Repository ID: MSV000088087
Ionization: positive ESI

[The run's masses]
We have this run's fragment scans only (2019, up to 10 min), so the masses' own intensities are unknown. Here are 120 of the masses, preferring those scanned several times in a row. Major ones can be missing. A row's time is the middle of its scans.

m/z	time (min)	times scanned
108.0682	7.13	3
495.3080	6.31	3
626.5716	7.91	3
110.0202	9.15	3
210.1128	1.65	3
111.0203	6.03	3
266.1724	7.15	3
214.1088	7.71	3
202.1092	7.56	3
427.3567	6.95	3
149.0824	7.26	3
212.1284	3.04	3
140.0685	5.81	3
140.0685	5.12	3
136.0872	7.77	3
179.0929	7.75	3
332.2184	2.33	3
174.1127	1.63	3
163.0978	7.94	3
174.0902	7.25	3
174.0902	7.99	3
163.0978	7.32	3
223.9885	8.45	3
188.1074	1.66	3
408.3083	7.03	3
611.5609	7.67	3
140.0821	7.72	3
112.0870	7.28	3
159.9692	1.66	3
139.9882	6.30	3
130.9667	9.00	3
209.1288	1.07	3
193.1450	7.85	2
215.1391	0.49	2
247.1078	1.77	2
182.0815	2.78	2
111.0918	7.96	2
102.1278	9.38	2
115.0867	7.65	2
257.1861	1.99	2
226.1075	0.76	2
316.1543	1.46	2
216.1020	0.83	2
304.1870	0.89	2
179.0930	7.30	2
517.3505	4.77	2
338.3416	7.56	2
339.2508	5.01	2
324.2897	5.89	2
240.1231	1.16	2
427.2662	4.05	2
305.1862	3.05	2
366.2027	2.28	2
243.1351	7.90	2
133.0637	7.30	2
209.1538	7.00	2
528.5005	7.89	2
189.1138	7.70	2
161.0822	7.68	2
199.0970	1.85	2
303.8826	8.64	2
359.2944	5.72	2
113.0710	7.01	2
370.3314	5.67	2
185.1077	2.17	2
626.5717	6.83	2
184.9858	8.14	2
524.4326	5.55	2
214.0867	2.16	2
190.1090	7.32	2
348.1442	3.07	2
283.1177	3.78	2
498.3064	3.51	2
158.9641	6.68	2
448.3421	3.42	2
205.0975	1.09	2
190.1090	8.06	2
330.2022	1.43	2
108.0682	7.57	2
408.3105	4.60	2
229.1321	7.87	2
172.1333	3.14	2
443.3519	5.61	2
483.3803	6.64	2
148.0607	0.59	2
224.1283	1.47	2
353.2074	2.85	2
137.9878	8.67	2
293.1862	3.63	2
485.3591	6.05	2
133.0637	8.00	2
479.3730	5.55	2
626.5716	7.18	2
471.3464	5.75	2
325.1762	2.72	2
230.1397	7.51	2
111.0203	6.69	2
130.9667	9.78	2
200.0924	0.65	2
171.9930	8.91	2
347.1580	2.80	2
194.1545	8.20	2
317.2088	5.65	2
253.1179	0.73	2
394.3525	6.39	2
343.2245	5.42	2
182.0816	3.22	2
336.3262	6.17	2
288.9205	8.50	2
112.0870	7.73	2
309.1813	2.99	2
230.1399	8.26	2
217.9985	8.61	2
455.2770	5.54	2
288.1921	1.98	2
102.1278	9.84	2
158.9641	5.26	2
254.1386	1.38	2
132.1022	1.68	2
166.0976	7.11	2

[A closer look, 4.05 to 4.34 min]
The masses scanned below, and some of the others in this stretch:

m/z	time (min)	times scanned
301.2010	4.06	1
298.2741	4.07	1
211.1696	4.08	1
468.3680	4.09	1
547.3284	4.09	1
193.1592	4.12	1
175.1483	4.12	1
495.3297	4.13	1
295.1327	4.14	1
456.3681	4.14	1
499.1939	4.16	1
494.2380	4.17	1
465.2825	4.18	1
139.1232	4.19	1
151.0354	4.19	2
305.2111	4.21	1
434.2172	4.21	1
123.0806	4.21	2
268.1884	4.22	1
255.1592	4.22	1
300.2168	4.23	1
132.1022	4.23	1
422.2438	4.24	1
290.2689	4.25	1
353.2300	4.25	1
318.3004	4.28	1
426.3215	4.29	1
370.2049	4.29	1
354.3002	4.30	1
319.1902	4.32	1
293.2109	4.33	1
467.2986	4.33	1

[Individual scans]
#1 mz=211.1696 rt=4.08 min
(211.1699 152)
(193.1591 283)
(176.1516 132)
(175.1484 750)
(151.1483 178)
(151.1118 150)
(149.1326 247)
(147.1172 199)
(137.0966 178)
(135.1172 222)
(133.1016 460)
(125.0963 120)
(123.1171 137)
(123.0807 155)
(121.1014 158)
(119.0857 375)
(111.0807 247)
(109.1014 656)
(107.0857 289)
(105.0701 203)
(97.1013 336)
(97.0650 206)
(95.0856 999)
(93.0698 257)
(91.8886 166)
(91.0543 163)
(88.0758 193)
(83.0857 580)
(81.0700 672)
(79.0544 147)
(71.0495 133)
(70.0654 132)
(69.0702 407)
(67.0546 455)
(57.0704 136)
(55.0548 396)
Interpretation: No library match. Formula: undetermined. Mass differences fit H2O to 193.1591, 2 H2O to 175.1484, C2H4O2 to 151.1483. By mass alone: 151.1483 C11H19+, 151.1118 C10H15O+, 149.1326 C11H17+, 137.0966 C9H13O+, 135.1172 C10H15+, 125.0963 C8H13O+, 123.1171 C9H15+, 123.0807 C8H11O+, 121.1014 C9H13+, 111.0807 C7H11O+, 109.1014 C8H13+, 107.0857 C8H11+, 97.1013 C7H13+, 97.0650 C6H9O+, 95.0856 C7H11+, 93.0698 C7H9+, 83.0857 C6H11+, 81.0700 C6H9+, 79.0544 C6H7+, 71.0495 C4H7O+, 69.0702 C5H9+, 67.0546 C5H7+, 57.0704 C4H9+, 55.0548 C4H7+.

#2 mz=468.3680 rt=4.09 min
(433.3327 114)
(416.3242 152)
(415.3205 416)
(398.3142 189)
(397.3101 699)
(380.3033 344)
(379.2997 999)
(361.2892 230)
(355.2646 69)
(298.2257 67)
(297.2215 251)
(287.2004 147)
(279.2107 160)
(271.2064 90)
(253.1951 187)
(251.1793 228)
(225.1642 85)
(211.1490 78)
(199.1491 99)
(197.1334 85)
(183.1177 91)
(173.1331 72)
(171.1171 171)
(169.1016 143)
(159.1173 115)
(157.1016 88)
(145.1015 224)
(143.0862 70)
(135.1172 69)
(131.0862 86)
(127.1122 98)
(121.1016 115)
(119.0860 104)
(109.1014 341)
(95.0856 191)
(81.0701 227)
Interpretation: C27H50NO5+; most likely C27H46O5 as [M+NH4]+. No structure assigned. Confidence 0.96. Class: Steroids and steroid derivatives.
Annotated peaks: 433.3327 = C27H45O4+ (H2O + NH3 lost); 415.3205 = C27H43O3+ (2 H2O + NH3 lost); 397.3101 = C27H41O2+; 379.2997 = C27H39O+; 355.2646 = C24H35O2+; 253.1951 = C19H25+; 251.1793 = C19H23+; 225.1642 = C17H21+; 211.1490 = C16H19+; 199.1491 = C15H19+; 197.1334 = C15H17+; 183.1177 = C14H15+; 173.1331 = C13H17+; 171.1171 = C13H15+; 169.1016 = C13H13+; 159.1173 = C12H15+; 157.1016 = C12H13+; 145.1015 = C11H13+; 143.0862 = C11H11+; 135.1172 = C10H15+; 131.0862 = C10H11+; 127.1122 = C8H15O+; 121.1016 = C9H13+; 119.0860 = C9H11+; 109.1014 = C8H13+; 95.0856 = C7H11+; 81.0701 = C6H9+

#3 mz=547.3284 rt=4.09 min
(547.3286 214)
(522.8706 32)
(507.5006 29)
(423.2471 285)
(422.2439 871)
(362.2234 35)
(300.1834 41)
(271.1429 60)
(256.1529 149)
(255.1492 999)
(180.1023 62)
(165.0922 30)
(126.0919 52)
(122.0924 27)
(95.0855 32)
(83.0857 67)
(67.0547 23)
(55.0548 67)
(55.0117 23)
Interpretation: C32H43N4O4+; most likely C32H42N4O4 as [M+H]+. No structure assigned. Confidence 0.78. Class: Tetrapyrroles and derivatives.
Annotated peaks: 547.3286 = precursor; 422.2439 = C25H32N3O3+; 255.1492 = C16H19N2O+; 180.1023 = C10H14NO2+; 126.0919 = C7H12NO+; 83.0857 = C6H11+; 55.0548 = C4H7+

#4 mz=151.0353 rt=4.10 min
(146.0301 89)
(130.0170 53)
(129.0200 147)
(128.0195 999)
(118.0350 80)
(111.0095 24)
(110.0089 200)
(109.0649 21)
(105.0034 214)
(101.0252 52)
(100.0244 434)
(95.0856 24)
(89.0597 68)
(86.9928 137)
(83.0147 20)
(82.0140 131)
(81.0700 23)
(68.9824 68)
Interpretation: Likely magnesium adduct ion: MgC5H7N2O2+. Confidence 0.79.

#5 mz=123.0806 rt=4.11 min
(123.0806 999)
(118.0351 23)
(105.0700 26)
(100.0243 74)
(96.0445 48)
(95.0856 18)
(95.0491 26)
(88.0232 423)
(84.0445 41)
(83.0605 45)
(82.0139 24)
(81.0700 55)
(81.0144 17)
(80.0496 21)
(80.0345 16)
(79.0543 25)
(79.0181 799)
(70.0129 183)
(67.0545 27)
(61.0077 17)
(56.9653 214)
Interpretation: C8H11O+; most likely C8H10O as [M+H]+. No structure assigned.

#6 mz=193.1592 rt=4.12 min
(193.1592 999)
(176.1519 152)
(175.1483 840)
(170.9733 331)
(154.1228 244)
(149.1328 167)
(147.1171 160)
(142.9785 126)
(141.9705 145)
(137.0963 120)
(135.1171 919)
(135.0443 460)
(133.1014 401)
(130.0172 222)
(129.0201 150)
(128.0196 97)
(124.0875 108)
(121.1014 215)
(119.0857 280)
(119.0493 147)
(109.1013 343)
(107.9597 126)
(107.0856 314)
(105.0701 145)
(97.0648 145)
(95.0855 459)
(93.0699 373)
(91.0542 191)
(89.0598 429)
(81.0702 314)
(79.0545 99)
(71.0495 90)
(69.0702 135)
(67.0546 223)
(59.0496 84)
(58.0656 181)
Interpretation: Composition C13H21O+; not identified further. Confidence 1.00. Class: Prenol lipids. May be an in-source fragment.
Annotated peaks: 193.1592 = precursor; 175.1483 = C13H19+ (H2O lost); 149.1328 = C11H17+ (C2H4O lost); 147.1171 = C11H15+ (C2H6O lost); 137.0963 = C9H13O+ (C4H8 lost); 135.1171 = C10H15+ (C3H6O lost); 133.1014 = C10H13+ (C3H8O lost); 121.1014 = C9H13+ (C4H8O lost); 119.0857 = C9H11+ (C4H10O lost); 109.1013 = C8H13+ (C5H8O lost); 107.0856 = C8H11+ (C5H10O lost); 105.0701 = C8H9+ (C5H12O lost); 97.0648 = C6H9O+ (C7H12 lost); 95.0855 = C7H11+ (C6H10O lost); 93.0699 = C7H9+; 91.0542 = C7H7+; 81.0702 = C6H9+; 79.0545 = C6H7+; 71.0495 = C4H7O+; 69.0702 = C5H9+; 67.0546 = C5H7+; 59.0496 = C3H7O+

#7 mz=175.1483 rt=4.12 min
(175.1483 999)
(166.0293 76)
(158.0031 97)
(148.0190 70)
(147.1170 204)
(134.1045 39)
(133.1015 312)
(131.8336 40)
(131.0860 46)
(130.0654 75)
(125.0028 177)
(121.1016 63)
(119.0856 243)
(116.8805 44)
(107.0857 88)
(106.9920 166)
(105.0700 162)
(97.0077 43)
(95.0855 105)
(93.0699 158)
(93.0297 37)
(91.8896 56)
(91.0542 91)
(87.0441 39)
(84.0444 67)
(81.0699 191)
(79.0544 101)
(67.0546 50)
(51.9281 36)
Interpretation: Composition C13H19+; not identified further. May be an in-source fragment. Confidence 0.99.
Annotated peaks: 175.1483 = precursor; 147.1170 = C11H15+ (C2H4 lost); 133.1015 = C10H13+ (C3H6 lost); 131.0860 = C10H11+ (C3H8 lost); 121.1016 = C9H13+ (C4H6 lost); 119.0856 = C9H11+ (C4H8 lost); 107.0857 = C8H11+ (C5H8 lost); 105.0700 = C8H9+ (C5H10 lost); 95.0855 = C7H11+ (C6H8 lost); 93.0699 = C7H9+ (C6H10 lost); 91.0542 = C7H7+ (C6H12 lost); 81.0699 = C6H9+ (C7H10 lost); 79.0544 = C6H7+ (C7H12 lost); 67.0546 = C5H7+

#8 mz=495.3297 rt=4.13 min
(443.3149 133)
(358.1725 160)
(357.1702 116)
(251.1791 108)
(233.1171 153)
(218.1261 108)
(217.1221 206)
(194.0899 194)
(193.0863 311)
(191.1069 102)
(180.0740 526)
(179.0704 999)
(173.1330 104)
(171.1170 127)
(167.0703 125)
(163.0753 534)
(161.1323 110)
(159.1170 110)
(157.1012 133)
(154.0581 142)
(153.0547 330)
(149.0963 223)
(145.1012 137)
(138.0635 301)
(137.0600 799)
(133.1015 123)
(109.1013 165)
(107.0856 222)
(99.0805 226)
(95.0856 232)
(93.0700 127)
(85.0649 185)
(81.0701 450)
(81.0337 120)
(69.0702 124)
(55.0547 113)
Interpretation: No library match. Formula: undetermined. By mass alone: 173.1330 C13H17+, 171.1170 C13H15+, 161.1323 C12H17+, 159.1170 C12H15+, 157.1012 C12H13+, 153.0547 C8H9O3+, 149.0963 C10H13O+, 145.1012 C11H13+, 137.0600 C8H9O2+, 133.1015 C10H13+, 109.1013 C8H13+, 107.0856 C8H11+, 99.0805 C6H11O+, 95.0856 C7H11+, 93.0700 C7H9+, 85.0649 C5H9O+, 81.0701 C6H9+, 81.0337 C5H5O+, 69.0702 C5H9+, 55.0547 C4H7+.

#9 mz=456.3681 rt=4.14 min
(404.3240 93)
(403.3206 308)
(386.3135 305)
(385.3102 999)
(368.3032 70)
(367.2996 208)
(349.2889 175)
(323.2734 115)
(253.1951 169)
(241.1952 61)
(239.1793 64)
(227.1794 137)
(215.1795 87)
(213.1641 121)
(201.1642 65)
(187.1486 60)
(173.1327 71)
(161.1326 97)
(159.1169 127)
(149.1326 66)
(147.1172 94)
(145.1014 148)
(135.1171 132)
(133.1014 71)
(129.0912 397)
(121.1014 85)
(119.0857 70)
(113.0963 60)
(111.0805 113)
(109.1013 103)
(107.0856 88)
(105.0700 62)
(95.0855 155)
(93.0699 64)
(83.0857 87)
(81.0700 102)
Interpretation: Tentatively CC(O)C(O)CCC(C)C1CCC2C3C(O)CC4CC(O)CCC4(C)C3CC(O)C12C or a related isomer (C26H46O5, [M+NH4]+). Confidence 0.52. Class: Steroids and steroid derivatives.
Annotated peaks: 403.3206 = C26H43O3+ (2 H2O + NH3 lost); 385.3102 = C26H41O2+; 367.2996 = C26H39O+; 323.2734 = C24H35+; 241.1952 = C18H25+; 239.1793 = C18H23+; 227.1794 = C17H23+; 215.1795 = C16H23+; 213.1641 = C16H21+; 201.1642 = C15H21+; 187.1486 = C14H19+; 173.1327 = C13H17+; 161.1326 = C12H17+; 159.1169 = C12H15+; 149.1326 = C11H17+; 147.1172 = C11H15+; 145.1014 = C11H13+; 135.1171 = C10H15+; 133.1014 = C10H13+; 129.0912 = C7H13O2+; 121.1014 = C9H13+; 119.0857 = C9H11+; 113.0963 = C7H13O+; 111.0805 = C7H11O+; 109.1013 = C8H13+; 107.0856 = C8H11+; 105.0700 = C8H9+; 95.0855 = C7H11+; 93.0699 = C7H9+; 83.0857 = C6H11+; 81.0700 = C6H9+
Structure candidates for C26H46O5 [M+NH4]+, most likely first: CC(O)C(O)CCC(C)C1CCC2C3C(O)CC4CC(O)CCC4(C)C3CC(O)C12C, p=0.22; CC(CCC(O)CCO)C1CCC2C3C(O)CC4CC(O)CCC4(C)C3CC(O)C12C, p=0.13; none of these, p=0.65

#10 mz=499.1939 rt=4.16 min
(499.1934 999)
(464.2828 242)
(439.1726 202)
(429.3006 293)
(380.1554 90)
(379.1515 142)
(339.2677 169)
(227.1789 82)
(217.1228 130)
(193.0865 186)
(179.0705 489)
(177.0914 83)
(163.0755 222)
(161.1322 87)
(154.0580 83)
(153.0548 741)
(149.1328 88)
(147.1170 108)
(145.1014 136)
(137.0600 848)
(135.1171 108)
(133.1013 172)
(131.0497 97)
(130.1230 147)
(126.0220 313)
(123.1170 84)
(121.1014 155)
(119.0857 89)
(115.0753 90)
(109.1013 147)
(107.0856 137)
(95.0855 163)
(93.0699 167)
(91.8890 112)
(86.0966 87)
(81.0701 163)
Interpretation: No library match. Formula: undetermined. Mass differences fit C2H4O2 to 439.1726. By mass alone: 161.1322 C12H17+, 153.0548 C8H9O3+, 149.1328 C11H17+, 147.1170 C11H15+, 145.1014 C11H13+, 137.0600 C8H9O2+, 135.1171 C10H15+, 133.1013 C10H13+, 130.1230 C7H16NO+, 123.1170 C9H15+, 121.1014 C9H13+, 119.0857 C9H11+, 115.0753 C6H11O2+, 109.1013 C8H13+, 107.0856 C8H11+, 95.0855 C7H11+, 93.0699 C7H9+, 86.0966 C5H12N+, 81.0701 C6H9+.

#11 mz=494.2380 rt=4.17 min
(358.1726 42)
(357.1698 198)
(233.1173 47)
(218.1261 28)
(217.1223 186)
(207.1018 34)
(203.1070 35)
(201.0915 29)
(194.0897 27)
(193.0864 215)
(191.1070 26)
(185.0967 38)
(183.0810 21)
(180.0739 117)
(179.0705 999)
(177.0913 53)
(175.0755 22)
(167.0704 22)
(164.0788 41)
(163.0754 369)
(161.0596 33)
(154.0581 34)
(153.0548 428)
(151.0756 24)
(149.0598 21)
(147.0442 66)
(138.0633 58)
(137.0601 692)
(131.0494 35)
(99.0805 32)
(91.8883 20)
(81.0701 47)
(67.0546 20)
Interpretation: Tentatively COc1cc(CCC(CC(CCc2cc(O)c(O)c(OC)c2)OC(C)=O)OC(C)=O)ccc1O or a related isomer (C25H32O9, [M+NH4]+). Confidence 0.52. Class: Diarylheptanoids.
Annotated peaks: 357.1698 = C21H25O5+; 233.1173 = C14H17O3+; 217.1223 = C14H17O2+; 193.0864 = C11H13O3+; 179.0705 = C10H11O3+; 177.0913 = C11H13O2+; 163.0754 = C10H11O2+; 153.0548 = C8H9O3+; 147.0442 = C9H7O2+; 137.0601 = C8H9O2+; 81.0701 = C6H9+
Structure candidates for C25H32O9 [M+NH4]+, most likely first: COc1cc(CCC(CC(CCc2cc(O)c(O)c(OC)c2)OC(C)=O)OC(C)=O)ccc1O, p=0.39; none of these, p=0.61

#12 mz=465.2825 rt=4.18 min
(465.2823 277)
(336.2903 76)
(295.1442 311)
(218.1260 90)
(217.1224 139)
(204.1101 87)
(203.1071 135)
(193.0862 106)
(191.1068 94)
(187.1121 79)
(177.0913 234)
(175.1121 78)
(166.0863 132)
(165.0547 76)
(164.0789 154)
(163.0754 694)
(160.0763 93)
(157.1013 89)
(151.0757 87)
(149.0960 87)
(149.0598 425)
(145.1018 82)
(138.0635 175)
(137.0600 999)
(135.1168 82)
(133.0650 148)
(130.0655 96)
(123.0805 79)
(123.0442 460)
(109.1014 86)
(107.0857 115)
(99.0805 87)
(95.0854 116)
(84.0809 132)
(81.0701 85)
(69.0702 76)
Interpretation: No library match. Formula: undetermined. By mass alone: 157.1013 C12H13+, 151.0757 C9H11O2+, 149.0960 C10H13O+, 145.1018 C11H13+, 137.0600 C8H9O2+, 135.1168 C10H15+, 130.0655 C9H8N+, 123.0805 C8H11O+, 123.0442 C7H7O2+, 109.1014 C8H13+, 107.0857 C8H11+, 99.0805 C6H11O+, 95.0854 C7H11+, 84.0809 C5H10N+, 81.0701 C6H9+, 69.0702 C5H9+.

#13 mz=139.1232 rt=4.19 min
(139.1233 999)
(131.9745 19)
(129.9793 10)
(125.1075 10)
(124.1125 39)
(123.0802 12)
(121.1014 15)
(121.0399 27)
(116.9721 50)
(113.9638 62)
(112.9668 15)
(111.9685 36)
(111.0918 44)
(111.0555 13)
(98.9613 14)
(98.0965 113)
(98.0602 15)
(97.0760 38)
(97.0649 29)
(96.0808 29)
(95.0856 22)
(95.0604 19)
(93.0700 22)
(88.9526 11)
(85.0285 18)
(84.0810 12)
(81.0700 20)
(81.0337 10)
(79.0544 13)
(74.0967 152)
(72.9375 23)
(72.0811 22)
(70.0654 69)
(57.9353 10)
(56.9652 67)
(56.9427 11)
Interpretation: Tentative composition C8H15N2+. This spectrum alone may not be enough to confirm it. Confidence 0.73.
Annotated peaks: 139.1233 = precursor; 125.1075 = C7H13N2+ (CH2 lost); 111.0918 = C6H11N2+ (C2H4 lost); 98.0965 = C6H12N+ (C2H3N lost); 97.0760 = C5H9N2+ (C3H6 lost); 96.0808 = C6H10N+ (C2H5N lost); 95.0856 = C7H11+ (CH4N2 lost); 95.0604 = C5H7N2+ (C3H8 lost); 93.0700 = C7H9+ (CH6N2 lost); 84.0810 = C5H10N+ (C3H5N lost); 81.0700 = C6H9+ (C2H6N2 lost); 79.0544 = C6H7+ (C2H8N2 lost); 74.0967 = C4H12N+ (C4H3N lost); 72.0811 = C4H10N+ (C4H5N lost); 70.0654 = C4H8N+ (C4H7N lost)

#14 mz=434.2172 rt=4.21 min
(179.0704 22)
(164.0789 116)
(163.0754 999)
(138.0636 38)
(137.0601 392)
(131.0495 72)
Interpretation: C23H32NO7+; most likely C23H28O7 as [M+NH4]+. No structure assigned. Confidence 0.98. Class: Diarylheptanoids.
Annotated peaks: 163.0754 = C10H11O2+; 137.0601 = C8H9O2+; 131.0495 = C9H7O+
Structure candidates for C23H28O7 [M+NH4]+, most likely first: COc1cc(CCC(=O)CC(CCc2ccc(O)c(OC)c2)OC(C)=O)ccc1O, p=0.26; COc1cc(CCC(=O)CC(O)CCc2ccc(OC(C)=O)c(OC)c2)ccc1O, p=0.18; COc1cc(CCC(=O)CC(O)CC(=O)CCc2ccc(O)c(OC)c2)ccc1O, p=0.04; none of these, p=0.52

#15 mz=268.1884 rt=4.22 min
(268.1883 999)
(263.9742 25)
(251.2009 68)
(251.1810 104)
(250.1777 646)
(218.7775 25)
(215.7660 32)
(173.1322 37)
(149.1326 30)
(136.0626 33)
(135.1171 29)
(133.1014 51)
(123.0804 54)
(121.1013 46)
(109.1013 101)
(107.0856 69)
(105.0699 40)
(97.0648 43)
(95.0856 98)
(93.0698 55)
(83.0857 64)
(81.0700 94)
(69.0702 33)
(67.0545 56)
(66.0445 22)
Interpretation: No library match. Ranked ion formulas (unconfirmed): C13H27NNaO3+ 0.38. Mass differences fit H2O to 250.1777. By mass alone: 83.0857 C6H11+, 69.0702 C5H9+, 67.0545 C5H7+.

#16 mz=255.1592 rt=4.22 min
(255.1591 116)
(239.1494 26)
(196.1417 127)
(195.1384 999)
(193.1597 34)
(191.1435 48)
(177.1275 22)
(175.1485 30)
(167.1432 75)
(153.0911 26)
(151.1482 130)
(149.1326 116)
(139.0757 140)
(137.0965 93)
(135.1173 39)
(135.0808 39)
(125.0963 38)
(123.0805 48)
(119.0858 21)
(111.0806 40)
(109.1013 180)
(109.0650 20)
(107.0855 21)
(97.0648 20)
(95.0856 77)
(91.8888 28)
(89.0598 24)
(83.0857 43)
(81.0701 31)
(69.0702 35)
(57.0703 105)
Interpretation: Composition C14H23O4+; not identified further. Confidence 0.99.
Annotated peaks: 255.1591 = precursor; 195.1384 = C12H19O2+ (C2H4O2 lost); 191.1435 = C13H19O+ (CH2O2 + H2O lost); 167.1432 = C11H19O+ (C3H4O3 lost); 151.1482 = C11H19+; 149.1326 = C11H17+; 139.0757 = C8H11O2+; 137.0965 = C9H13O+; 123.0805 = C8H11O+; 111.0806 = C7H11O+; 109.1013 = C8H13+; 95.0856 = C7H11+; 83.0857 = C6H11+; 57.0703 = C4H9+

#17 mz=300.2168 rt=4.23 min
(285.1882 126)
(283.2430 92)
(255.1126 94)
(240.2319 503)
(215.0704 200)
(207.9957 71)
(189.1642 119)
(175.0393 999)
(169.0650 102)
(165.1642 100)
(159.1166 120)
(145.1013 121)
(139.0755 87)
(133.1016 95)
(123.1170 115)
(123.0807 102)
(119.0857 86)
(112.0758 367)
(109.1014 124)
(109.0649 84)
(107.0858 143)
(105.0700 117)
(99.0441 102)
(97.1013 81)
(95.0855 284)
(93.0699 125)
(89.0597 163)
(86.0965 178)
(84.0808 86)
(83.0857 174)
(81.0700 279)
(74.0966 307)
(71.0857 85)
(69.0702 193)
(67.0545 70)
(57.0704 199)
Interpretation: Tentative composition C16H30NO4+. Confidence 0.53.
Annotated peaks: 189.1642 = C14H21+; 165.1642 = C12H21+; 159.1166 = C12H15+; 145.1013 = C11H13+; 139.0755 = C8H11O2+; 133.1016 = C10H13+; 123.1170 = C9H15+; 123.0807 = C8H11O+; 119.0857 = C9H11+; 109.1014 = C8H13+; 109.0649 = C7H9O+; 107.0858 = C8H11+; 105.0700 = C8H9+; 99.0441 = C5H7O2+; 97.1013 = C7H13+; 95.0855 = C7H11+; 93.0699 = C7H9+; 83.0857 = C6H11+; 81.0700 = C6H9+; 71.0857 = C5H11+; 69.0702 = C5H9+; 67.0545 = C5H7+; 57.0704 = C4H9+

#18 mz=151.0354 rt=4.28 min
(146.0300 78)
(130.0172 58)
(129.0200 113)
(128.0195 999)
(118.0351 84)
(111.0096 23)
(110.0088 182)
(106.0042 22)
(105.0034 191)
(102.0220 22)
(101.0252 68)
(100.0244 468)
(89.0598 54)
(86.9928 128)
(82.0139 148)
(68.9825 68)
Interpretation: Likely magnesium adduct ion: MgC5H7N2O2+. Confidence 0.79.

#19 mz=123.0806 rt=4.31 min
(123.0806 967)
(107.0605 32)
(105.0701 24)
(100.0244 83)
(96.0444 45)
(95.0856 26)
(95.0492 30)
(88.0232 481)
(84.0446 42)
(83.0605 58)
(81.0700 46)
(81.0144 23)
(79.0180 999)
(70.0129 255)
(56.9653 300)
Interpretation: C8H11O+; most likely C8H10O as [M+H]+. No structure assigned.

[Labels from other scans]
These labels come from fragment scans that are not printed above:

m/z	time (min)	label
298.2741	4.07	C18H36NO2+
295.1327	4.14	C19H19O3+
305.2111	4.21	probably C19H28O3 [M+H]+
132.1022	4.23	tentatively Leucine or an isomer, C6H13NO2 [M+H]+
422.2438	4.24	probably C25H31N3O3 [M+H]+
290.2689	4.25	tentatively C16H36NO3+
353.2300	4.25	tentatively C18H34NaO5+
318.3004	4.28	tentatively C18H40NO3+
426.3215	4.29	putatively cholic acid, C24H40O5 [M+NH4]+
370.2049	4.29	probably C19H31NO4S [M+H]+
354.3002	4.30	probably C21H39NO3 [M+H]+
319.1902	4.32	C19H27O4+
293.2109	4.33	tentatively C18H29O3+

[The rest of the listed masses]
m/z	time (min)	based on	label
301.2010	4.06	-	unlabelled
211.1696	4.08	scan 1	unlabelled
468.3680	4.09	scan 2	probably C27H46O5 [M+NH4]+
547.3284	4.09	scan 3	probably C32H42N4O4 [M+H]+
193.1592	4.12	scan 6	C13H21O+
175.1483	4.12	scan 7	C13H19+
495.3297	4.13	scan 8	unlabelled
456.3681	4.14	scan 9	tentatively CC(O)C(O)CCC(C)C1CCC2C3C(O)CC4CC(O)CCC4(C)C3CC(O)C12C or an isomer, C26H46O5 [M+NH4]+
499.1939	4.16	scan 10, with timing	probably [M+Na]+ of the molecule that gives 494.2380 (C25H32O9)
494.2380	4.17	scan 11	tentatively COc1cc(CCC(CC(CCc2cc(O)c(O)c(OC)c2)OC(C)=O)OC(C)=O)ccc1O or an isomer, C25H32O9 [M+NH4]+
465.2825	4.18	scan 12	unlabelled
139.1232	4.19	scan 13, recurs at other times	tentatively C8H15N2+ (perhaps background, or a peak's tail)
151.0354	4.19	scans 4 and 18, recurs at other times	probably a magnesium adduct ion (perhaps background, or a peak's tail)
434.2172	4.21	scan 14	probably C23H28O7 [M+NH4]+
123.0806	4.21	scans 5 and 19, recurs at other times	probably C8H10O [M+H]+ (perhaps background, or a peak's tail)
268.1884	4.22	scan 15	unlabelled
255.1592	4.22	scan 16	C14H23O4+
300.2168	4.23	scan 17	tentatively C16H30NO4+
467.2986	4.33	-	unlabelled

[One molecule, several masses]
- At 4.17 min, 2 masses probably come from one molecule, tentatively COc1cc(CCC(CC(CCc2cc(O)c(O)c(OC)c2)OC(C)=O)OC(C)=O)ccc1O or an isomer (C25H32O9): 494.2380 [M+NH4]+ and 499.1939 [M+Na]+.